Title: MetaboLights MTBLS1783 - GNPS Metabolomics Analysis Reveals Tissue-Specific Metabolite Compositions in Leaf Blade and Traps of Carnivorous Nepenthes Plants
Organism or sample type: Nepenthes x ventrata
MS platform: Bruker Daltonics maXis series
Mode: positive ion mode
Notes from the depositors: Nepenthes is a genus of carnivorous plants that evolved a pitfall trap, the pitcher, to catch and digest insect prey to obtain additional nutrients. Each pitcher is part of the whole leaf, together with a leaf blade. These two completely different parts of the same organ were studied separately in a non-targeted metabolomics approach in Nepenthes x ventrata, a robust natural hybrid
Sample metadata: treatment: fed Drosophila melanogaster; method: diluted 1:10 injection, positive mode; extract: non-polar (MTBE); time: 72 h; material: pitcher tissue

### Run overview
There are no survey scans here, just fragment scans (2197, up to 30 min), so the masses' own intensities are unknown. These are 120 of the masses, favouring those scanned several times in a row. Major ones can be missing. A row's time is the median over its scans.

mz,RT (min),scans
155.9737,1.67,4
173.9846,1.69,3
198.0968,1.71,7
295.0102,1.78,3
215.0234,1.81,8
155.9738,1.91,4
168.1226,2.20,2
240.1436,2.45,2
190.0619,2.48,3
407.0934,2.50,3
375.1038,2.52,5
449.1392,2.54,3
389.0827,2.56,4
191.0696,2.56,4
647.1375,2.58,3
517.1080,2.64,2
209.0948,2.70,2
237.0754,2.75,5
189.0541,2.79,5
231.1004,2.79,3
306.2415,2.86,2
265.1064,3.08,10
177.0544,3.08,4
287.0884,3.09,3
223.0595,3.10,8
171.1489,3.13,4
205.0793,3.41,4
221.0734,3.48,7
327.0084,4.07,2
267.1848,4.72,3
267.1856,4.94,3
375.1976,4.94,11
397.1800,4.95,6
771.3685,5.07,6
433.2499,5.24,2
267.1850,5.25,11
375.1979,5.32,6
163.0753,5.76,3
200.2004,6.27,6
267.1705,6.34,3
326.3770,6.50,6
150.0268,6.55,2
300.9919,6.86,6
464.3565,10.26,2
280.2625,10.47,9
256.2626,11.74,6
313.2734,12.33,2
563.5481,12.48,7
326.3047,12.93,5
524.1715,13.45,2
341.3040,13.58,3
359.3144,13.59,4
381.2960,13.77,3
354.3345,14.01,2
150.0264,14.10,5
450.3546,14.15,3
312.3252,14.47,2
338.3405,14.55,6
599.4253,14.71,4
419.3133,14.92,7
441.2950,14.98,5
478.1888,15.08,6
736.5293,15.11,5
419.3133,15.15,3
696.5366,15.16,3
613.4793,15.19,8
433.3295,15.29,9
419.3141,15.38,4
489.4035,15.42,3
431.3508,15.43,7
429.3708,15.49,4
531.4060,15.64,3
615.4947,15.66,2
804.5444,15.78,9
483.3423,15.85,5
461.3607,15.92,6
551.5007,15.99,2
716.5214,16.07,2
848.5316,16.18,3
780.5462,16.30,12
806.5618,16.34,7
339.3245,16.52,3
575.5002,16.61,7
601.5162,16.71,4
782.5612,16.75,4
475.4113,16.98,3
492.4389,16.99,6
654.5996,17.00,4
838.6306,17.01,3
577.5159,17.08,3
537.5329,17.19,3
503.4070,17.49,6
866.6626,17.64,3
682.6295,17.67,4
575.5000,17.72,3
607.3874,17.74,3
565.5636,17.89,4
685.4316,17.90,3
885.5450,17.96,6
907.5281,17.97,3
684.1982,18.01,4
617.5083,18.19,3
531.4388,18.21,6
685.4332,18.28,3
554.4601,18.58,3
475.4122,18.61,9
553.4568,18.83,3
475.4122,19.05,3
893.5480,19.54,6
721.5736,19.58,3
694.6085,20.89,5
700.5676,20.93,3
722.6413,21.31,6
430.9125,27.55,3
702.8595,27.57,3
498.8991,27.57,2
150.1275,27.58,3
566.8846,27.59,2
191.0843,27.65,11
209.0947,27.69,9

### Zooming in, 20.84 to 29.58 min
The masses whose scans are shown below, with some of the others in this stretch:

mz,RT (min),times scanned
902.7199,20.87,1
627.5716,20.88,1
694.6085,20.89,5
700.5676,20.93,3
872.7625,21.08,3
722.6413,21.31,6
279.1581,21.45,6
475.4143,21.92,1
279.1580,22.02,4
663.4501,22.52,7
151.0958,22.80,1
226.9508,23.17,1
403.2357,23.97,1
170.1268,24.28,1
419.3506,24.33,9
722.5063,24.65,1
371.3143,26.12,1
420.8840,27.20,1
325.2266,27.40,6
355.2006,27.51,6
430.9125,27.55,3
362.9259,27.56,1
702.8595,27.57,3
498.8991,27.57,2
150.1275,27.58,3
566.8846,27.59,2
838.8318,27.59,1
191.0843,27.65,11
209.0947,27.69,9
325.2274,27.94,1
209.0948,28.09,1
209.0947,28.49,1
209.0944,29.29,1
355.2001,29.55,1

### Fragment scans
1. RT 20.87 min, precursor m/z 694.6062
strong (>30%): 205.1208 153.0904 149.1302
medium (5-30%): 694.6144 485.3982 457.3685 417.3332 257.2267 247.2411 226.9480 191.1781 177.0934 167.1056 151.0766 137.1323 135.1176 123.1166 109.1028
C46H80NO3+; most likely C46H76O3 as [M+NH4]+. No structure assigned. This scan alone may not settle the call.
Peak formulas, by exact mass:
  694.6144 C46H80NO3+ precursor
  485.3982 C32H53O3+
  457.3685 C30H49O3+
  417.3332 C27H45O3+
  257.2267 C19H29+
  247.2411 C18H31+
  205.1208 C13H17O2+
  191.1781 C14H23+
  167.1056 C10H15O2+
  153.0904 C9H13O2+
  137.1323 C10H17+
  123.1166 C9H15+

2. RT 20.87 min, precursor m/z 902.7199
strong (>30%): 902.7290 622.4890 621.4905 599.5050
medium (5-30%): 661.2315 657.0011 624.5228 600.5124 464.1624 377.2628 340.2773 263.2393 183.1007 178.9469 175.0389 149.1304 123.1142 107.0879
Tentative composition C58H96NO6+.

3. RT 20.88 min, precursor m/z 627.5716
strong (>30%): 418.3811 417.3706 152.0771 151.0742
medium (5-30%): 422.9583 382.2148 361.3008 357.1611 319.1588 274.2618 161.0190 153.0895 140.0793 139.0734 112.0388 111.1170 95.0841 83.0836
C42H75O3+; most likely C42H74O3 as [M+H]+. No structure assigned. This scan alone may not settle the call.
Structure candidates for C42H74O3 [M+H]+, most likely first:
  0.11 CCCCCCCCCCCCCC(=O)Oc1cc2c(c(C)c1C)OC(C)(CCCC(C)CCCC(C)CCCC(C)C)CC2 (in silico)
  0.89 something else
Peak formulas, by exact mass:
  418.3811 C28H50O2+•
  417.3706 C28H49O2+
  151.0742 C9H11O2+
  111.1170 C8H15+

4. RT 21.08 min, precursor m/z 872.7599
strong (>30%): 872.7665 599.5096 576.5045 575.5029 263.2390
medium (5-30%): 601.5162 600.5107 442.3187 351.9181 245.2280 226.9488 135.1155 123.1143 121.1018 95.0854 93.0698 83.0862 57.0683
Low-mass fragments fit 95.0854 C7H11+, 93.0698 C7H9+, 83.0862 C6H11+.

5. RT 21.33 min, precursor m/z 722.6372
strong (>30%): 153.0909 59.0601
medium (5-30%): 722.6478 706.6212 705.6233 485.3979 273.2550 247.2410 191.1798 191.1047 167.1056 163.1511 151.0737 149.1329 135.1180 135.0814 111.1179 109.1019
Low-mass fragments fit 149.1329 C11H17+, 59.0601 C2H7N2+.

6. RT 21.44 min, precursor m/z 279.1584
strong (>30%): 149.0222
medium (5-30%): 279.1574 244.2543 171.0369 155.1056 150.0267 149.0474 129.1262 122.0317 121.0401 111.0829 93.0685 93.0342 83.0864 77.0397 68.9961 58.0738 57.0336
C16H23O4+; most likely C16H22O4 as [M+H]+. No structure assigned.
Structure candidates for C16H22O4 [M+H]+, most likely first:
  0.10 Dibutyl phthalate, CCCCOC(=O)c1ccccc1C(=O)OCCCC
  0.03 Diisobutyl phthalate, CC(C)COC(=O)c1ccccc1C(=O)OCC(C)C
  0.87 something else
Peak formulas, by exact mass:
  279.1574 C16H23O4+ precursor
  155.1056 C9H15O2+
  149.0222 C8H5O3+
  129.1262 C8H17O+
  93.0342 C6H5O+
  68.9961 C3HO2+
  57.0336 C3H5O+

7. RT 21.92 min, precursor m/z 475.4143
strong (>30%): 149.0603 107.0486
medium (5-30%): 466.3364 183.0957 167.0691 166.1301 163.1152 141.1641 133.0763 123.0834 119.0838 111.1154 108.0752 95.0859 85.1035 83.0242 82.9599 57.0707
Low-mass fragments fit 141.1641 C10H21+, 95.0859 C7H11+, 83.0242 C3H3N2O+.

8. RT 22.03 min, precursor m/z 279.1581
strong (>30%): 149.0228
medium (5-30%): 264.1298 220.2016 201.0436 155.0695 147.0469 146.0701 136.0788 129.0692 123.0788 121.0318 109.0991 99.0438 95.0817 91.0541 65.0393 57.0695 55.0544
C16H23O4+; most likely C16H22O4 as [M+H]+. No structure assigned. Likely class: Benzene and substituted derivatives.
Structure candidates for C16H22O4 [M+H]+, most likely first:
  0.26 Dibutyl phthalate, CCCCOC(=O)c1ccccc1C(=O)OCCCC
  0.23 Octyl hydrogen phthalate, CCCCCCCCOC(=O)c1ccccc1C(=O)O
  0.10 Diisobutyl phthalate, CC(C)COC(=O)c1ccccc1C(=O)OCC(C)C
  0.05 Butyl isobutyl phthalate, CCCCOC(=O)c1ccccc1C(=O)OCC(C)C
  0.05 2-(2-methylheptoxycarbonyl)benzoic acid, CCCCCC(C)COC(=O)c1ccccc1C(=O)O
  0.31 something else
Peak formulas, by exact mass:
  155.0695 C8H11O3+
  149.0228 C8H5O3+
  129.0692 C10H9+
  99.0438 C5H7O2+
  91.0541 C7H7+
  65.0393 C5H5+
  57.0695 C4H9+
  55.0544 C4H7+

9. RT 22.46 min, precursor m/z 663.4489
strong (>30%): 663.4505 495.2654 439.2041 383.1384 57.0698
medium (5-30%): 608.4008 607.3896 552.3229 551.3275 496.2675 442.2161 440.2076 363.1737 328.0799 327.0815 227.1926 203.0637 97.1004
Tentative: Tris(2,4-di-tert-butylphenyl)phosphate (C42H63O4P, [M+H]+), CC(C)(C)c1ccc(OP(=O)(Oc2ccc(C(C)(C)C)cc2C(C)(C)C)Oc2ccc(C(C)(C)C)cc2C(C)(C)C)c(C(C)(C)C)c1, or a close isomer. Belongs to Organic phosphoric acids and derivatives.
Peak formulas, by exact mass:
  663.4505 C42H64O4P+ precursor
  607.3896 C38H56O4P+ loss of C4H8
  551.3275 C34H48O4P+
  495.2654 C30H40O4P+
  439.2041 C26H32O4P+
  383.1384 C22H24O4P+

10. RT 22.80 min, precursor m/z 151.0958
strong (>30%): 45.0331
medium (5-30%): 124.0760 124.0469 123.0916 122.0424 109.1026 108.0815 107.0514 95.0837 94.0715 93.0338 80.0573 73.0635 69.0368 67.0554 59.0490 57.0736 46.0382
Tentative composition C6H15O4+.

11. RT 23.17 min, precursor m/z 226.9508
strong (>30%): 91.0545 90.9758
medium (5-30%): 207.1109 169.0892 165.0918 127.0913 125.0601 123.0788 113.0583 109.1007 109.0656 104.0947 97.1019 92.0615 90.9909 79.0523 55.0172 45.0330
Unassigned.

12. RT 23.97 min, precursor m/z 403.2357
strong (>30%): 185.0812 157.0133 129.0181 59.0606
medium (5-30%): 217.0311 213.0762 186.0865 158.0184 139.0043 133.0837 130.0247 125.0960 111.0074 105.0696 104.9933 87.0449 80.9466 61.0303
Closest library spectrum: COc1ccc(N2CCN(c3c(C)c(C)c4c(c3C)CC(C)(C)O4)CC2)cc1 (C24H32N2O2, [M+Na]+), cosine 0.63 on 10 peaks; too weak to name it. Low-mass fragments fit 125.0960 C8H13O+, 111.0074 C5H3O3+, 105.0696 C8H9+, 59.0606 C2H7N2+.

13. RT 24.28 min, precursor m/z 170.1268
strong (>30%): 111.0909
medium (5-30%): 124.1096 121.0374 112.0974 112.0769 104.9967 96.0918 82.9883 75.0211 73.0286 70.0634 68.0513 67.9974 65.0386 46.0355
Low-mass fragments fit 111.0909 C6H11N2+.

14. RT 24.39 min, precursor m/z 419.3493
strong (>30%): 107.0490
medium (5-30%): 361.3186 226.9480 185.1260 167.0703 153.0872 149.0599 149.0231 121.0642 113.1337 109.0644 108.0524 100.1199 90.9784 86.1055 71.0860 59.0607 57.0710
C27H47O3+; most likely C27H46O3 as [M+H]+. No structure assigned.
Structure candidates for C27H46O3 [M+H]+, most likely first:
  0.33 octadecyl 3-(4-hydroxyphenyl)propanoate, CCCCCCCCCCCCCCCCCCOC(=O)CCc1ccc(O)cc1
  0.04 3-(4-octadecoxyphenyl)propanoic acid, CCCCCCCCCCCCCCCCCCOc1ccc(CCC(=O)O)cc1
  0.63 something else
Peak formulas, by exact mass:
  167.0703 C9H11O3+
  149.0599 C9H9O2+
  121.0642 C8H9O+
  109.0644 C7H9O+
  107.0490 C7H7O+
  71.0860 C5H11+

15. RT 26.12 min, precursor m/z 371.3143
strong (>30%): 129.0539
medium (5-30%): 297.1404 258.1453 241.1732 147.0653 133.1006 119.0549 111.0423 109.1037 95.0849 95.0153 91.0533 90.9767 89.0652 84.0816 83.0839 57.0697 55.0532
Low-mass fragments fit 133.1006 C10H13+, 95.0849 C7H11+, 91.0533 C7H7+, 57.0697 C4H9+, 55.0532 C4H7+. Often a marker: 91.0533 (benzyl or tropylium); isomers are possible.

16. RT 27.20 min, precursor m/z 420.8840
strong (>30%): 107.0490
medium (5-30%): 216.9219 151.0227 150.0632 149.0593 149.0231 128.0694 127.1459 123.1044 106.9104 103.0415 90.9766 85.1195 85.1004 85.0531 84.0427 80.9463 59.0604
Low-mass fragments fit 107.0490 C7H7O+, 85.1004 C6H13+, 59.0604 C2H7N2+.

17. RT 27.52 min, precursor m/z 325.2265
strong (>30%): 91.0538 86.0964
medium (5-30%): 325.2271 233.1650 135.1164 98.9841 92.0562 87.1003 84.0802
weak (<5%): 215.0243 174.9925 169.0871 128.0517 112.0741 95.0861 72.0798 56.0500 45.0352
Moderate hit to Denatonium, CC[N+](CC)(CC(=O)Nc1c(C)cccc1C)Cc1ccccc1; C21H29N2O as [M]+. The formula is firmer than the structure.
Peak formulas, by exact mass:
  325.2271 C21H29N2O+ precursor
  233.1650 C14H21N2O+ loss of C7H8
  91.0538 C7H7+
  86.0964 C5H12N+
  84.0802 C5H10N+
  56.0500 C3H6N+

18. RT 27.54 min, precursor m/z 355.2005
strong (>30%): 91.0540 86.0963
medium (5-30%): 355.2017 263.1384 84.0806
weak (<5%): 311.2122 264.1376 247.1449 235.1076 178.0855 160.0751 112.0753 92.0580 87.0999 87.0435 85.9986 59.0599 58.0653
The ion is best explained as C21H27N2O3+.
Peak formulas, by exact mass:
  355.2017 C21H27N2O3+ precursor
  263.1384 C14H19N2O3+ loss of C7H8
  91.0540 C7H7+
  86.0963 C5H12N+
  84.0806 C5H10N+

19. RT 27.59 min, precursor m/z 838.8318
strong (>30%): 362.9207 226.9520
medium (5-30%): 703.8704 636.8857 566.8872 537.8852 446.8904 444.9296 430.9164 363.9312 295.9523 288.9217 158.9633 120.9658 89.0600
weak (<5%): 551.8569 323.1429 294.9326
Probably not a sample metabolite as such: salt cluster ion, C12H8O20F6Na11+.

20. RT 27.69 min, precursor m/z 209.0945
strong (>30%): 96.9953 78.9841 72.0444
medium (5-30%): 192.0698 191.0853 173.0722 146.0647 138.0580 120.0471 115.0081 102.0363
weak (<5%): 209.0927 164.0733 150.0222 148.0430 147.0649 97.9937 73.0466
C7H17N2O3S+; most likely C7H16N2O3S as [M+H]+. No structure assigned.
Peak formulas, by exact mass:
  209.0927 C7H17N2O3S+ precursor
  191.0853 C7H15N2O2S+ loss of H2O
  164.0733 C6H14NO2S+ loss of CH3NO
  150.0222 C4H8NO3S+ loss of C3H9N
  148.0430 C5H10NO2S+ loss of C2H7NO
  138.0580 C4H12NO2S+ loss of C3H5NO
  120.0471 C4H10NOS+ loss of C3H7NO2
  102.0363 C4H8NS+
  96.9953 CH5O3S+
  78.9841 CH3O2S+
  72.0444 C3H6NO+

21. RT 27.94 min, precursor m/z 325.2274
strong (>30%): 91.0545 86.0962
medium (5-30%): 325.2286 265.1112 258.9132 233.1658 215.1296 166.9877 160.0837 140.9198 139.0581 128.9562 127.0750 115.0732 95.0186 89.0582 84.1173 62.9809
Ion formula C21H29N2O+; adduct and structure open.
Peak formulas, by exact mass:
  325.2286 C21H29N2O+ precursor
  91.0545 C7H7+
  86.0962 C5H12N+

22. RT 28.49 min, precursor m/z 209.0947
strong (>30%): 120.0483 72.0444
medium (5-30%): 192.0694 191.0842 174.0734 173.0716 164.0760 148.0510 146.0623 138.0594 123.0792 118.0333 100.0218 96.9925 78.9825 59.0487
C7H17N2O3S+; most likely C7H16N2O3S as [M+H]+. No structure assigned.
Peak formulas, by exact mass:
  192.0694 C7H14NO3S+ loss of NH3
  191.0842 C7H15N2O2S+ loss of H2O
  146.0623 C6H12NOS+ loss of CH5NO2
  120.0483 C4H10NOS+ loss of C3H7NO2
  100.0218 C4H6NS+
  96.9925 C4HO3+
  72.0444 C3H6NO+
  59.0487 C3H7O+

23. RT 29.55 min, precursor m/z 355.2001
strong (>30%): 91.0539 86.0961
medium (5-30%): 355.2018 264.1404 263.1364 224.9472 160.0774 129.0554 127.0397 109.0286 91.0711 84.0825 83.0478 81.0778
Low-mass fragments fit 109.0286 C6H5O2+, 91.0539 C7H7+, 86.0961 C5H12N+. Often a marker: 91.0539 (benzyl or tropylium), 86.0961 (leucine or isoleucine immonium); isomers are possible.

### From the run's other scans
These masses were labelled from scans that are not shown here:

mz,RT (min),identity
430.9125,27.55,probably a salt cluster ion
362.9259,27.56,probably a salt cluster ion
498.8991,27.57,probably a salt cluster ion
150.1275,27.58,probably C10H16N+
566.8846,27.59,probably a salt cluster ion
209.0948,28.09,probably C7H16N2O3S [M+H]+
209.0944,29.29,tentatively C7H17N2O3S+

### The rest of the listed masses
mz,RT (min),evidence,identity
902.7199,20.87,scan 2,tentatively C58H96NO6+
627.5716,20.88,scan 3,probably C42H74O3 [M+H]+
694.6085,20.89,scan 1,probably C46H76O3 [M+NH4]+
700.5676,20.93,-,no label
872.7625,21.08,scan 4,no label
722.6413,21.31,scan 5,no label
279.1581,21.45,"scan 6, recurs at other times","probably C16H22O4 [M+H]+ (perhaps background, or a peak's tail)"
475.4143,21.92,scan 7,no label
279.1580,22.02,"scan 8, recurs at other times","probably C16H22O4 [M+H]+ (perhaps background, or a peak's tail)"
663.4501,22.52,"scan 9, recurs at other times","tentatively Tris(2,4-di-tert-butylphenyl)phosphate or an isomer, C42H63O4P [M+H]+, usually a lab contaminant (perhaps background, or a peak's tail)"
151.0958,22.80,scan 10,tentatively C6H15O4+
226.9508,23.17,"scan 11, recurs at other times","no label (perhaps background, or a peak's tail)"
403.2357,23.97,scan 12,no label
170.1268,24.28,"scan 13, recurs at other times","no label (perhaps background, or a peak's tail)"
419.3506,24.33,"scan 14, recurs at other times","probably C27H46O3 [M+H]+ (perhaps background, or a peak's tail)"
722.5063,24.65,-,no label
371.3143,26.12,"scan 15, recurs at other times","no label (perhaps background, or a peak's tail)"
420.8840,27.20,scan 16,no label
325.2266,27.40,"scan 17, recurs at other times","tentatively Denatonium or an isomer, C21H29N2O [M]+, usually a lab contaminant (perhaps background, or a peak's tail)"
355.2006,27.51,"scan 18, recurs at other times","C21H27N2O3+ (perhaps background, or a peak's tail)"
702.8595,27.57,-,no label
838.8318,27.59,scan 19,probably a salt cluster ion
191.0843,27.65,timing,probably [M+H-H2O]+ of the molecule that gives 209.0947 (C7H16N2O3S)
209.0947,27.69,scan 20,probably C7H16N2O3S [M+H]+
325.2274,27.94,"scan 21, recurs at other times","C21H29N2O+ (perhaps background, or a peak's tail)"
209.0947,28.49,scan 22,probably C7H16N2O3S [M+H]+
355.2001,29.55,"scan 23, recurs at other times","no label (perhaps background, or a peak's tail)"

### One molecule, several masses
- At 27.69 min, 2 masses probably come from one molecule, C7H16N2O3S: 209.0947 [M+H]+ and 191.0843 [M+H-H2O]+.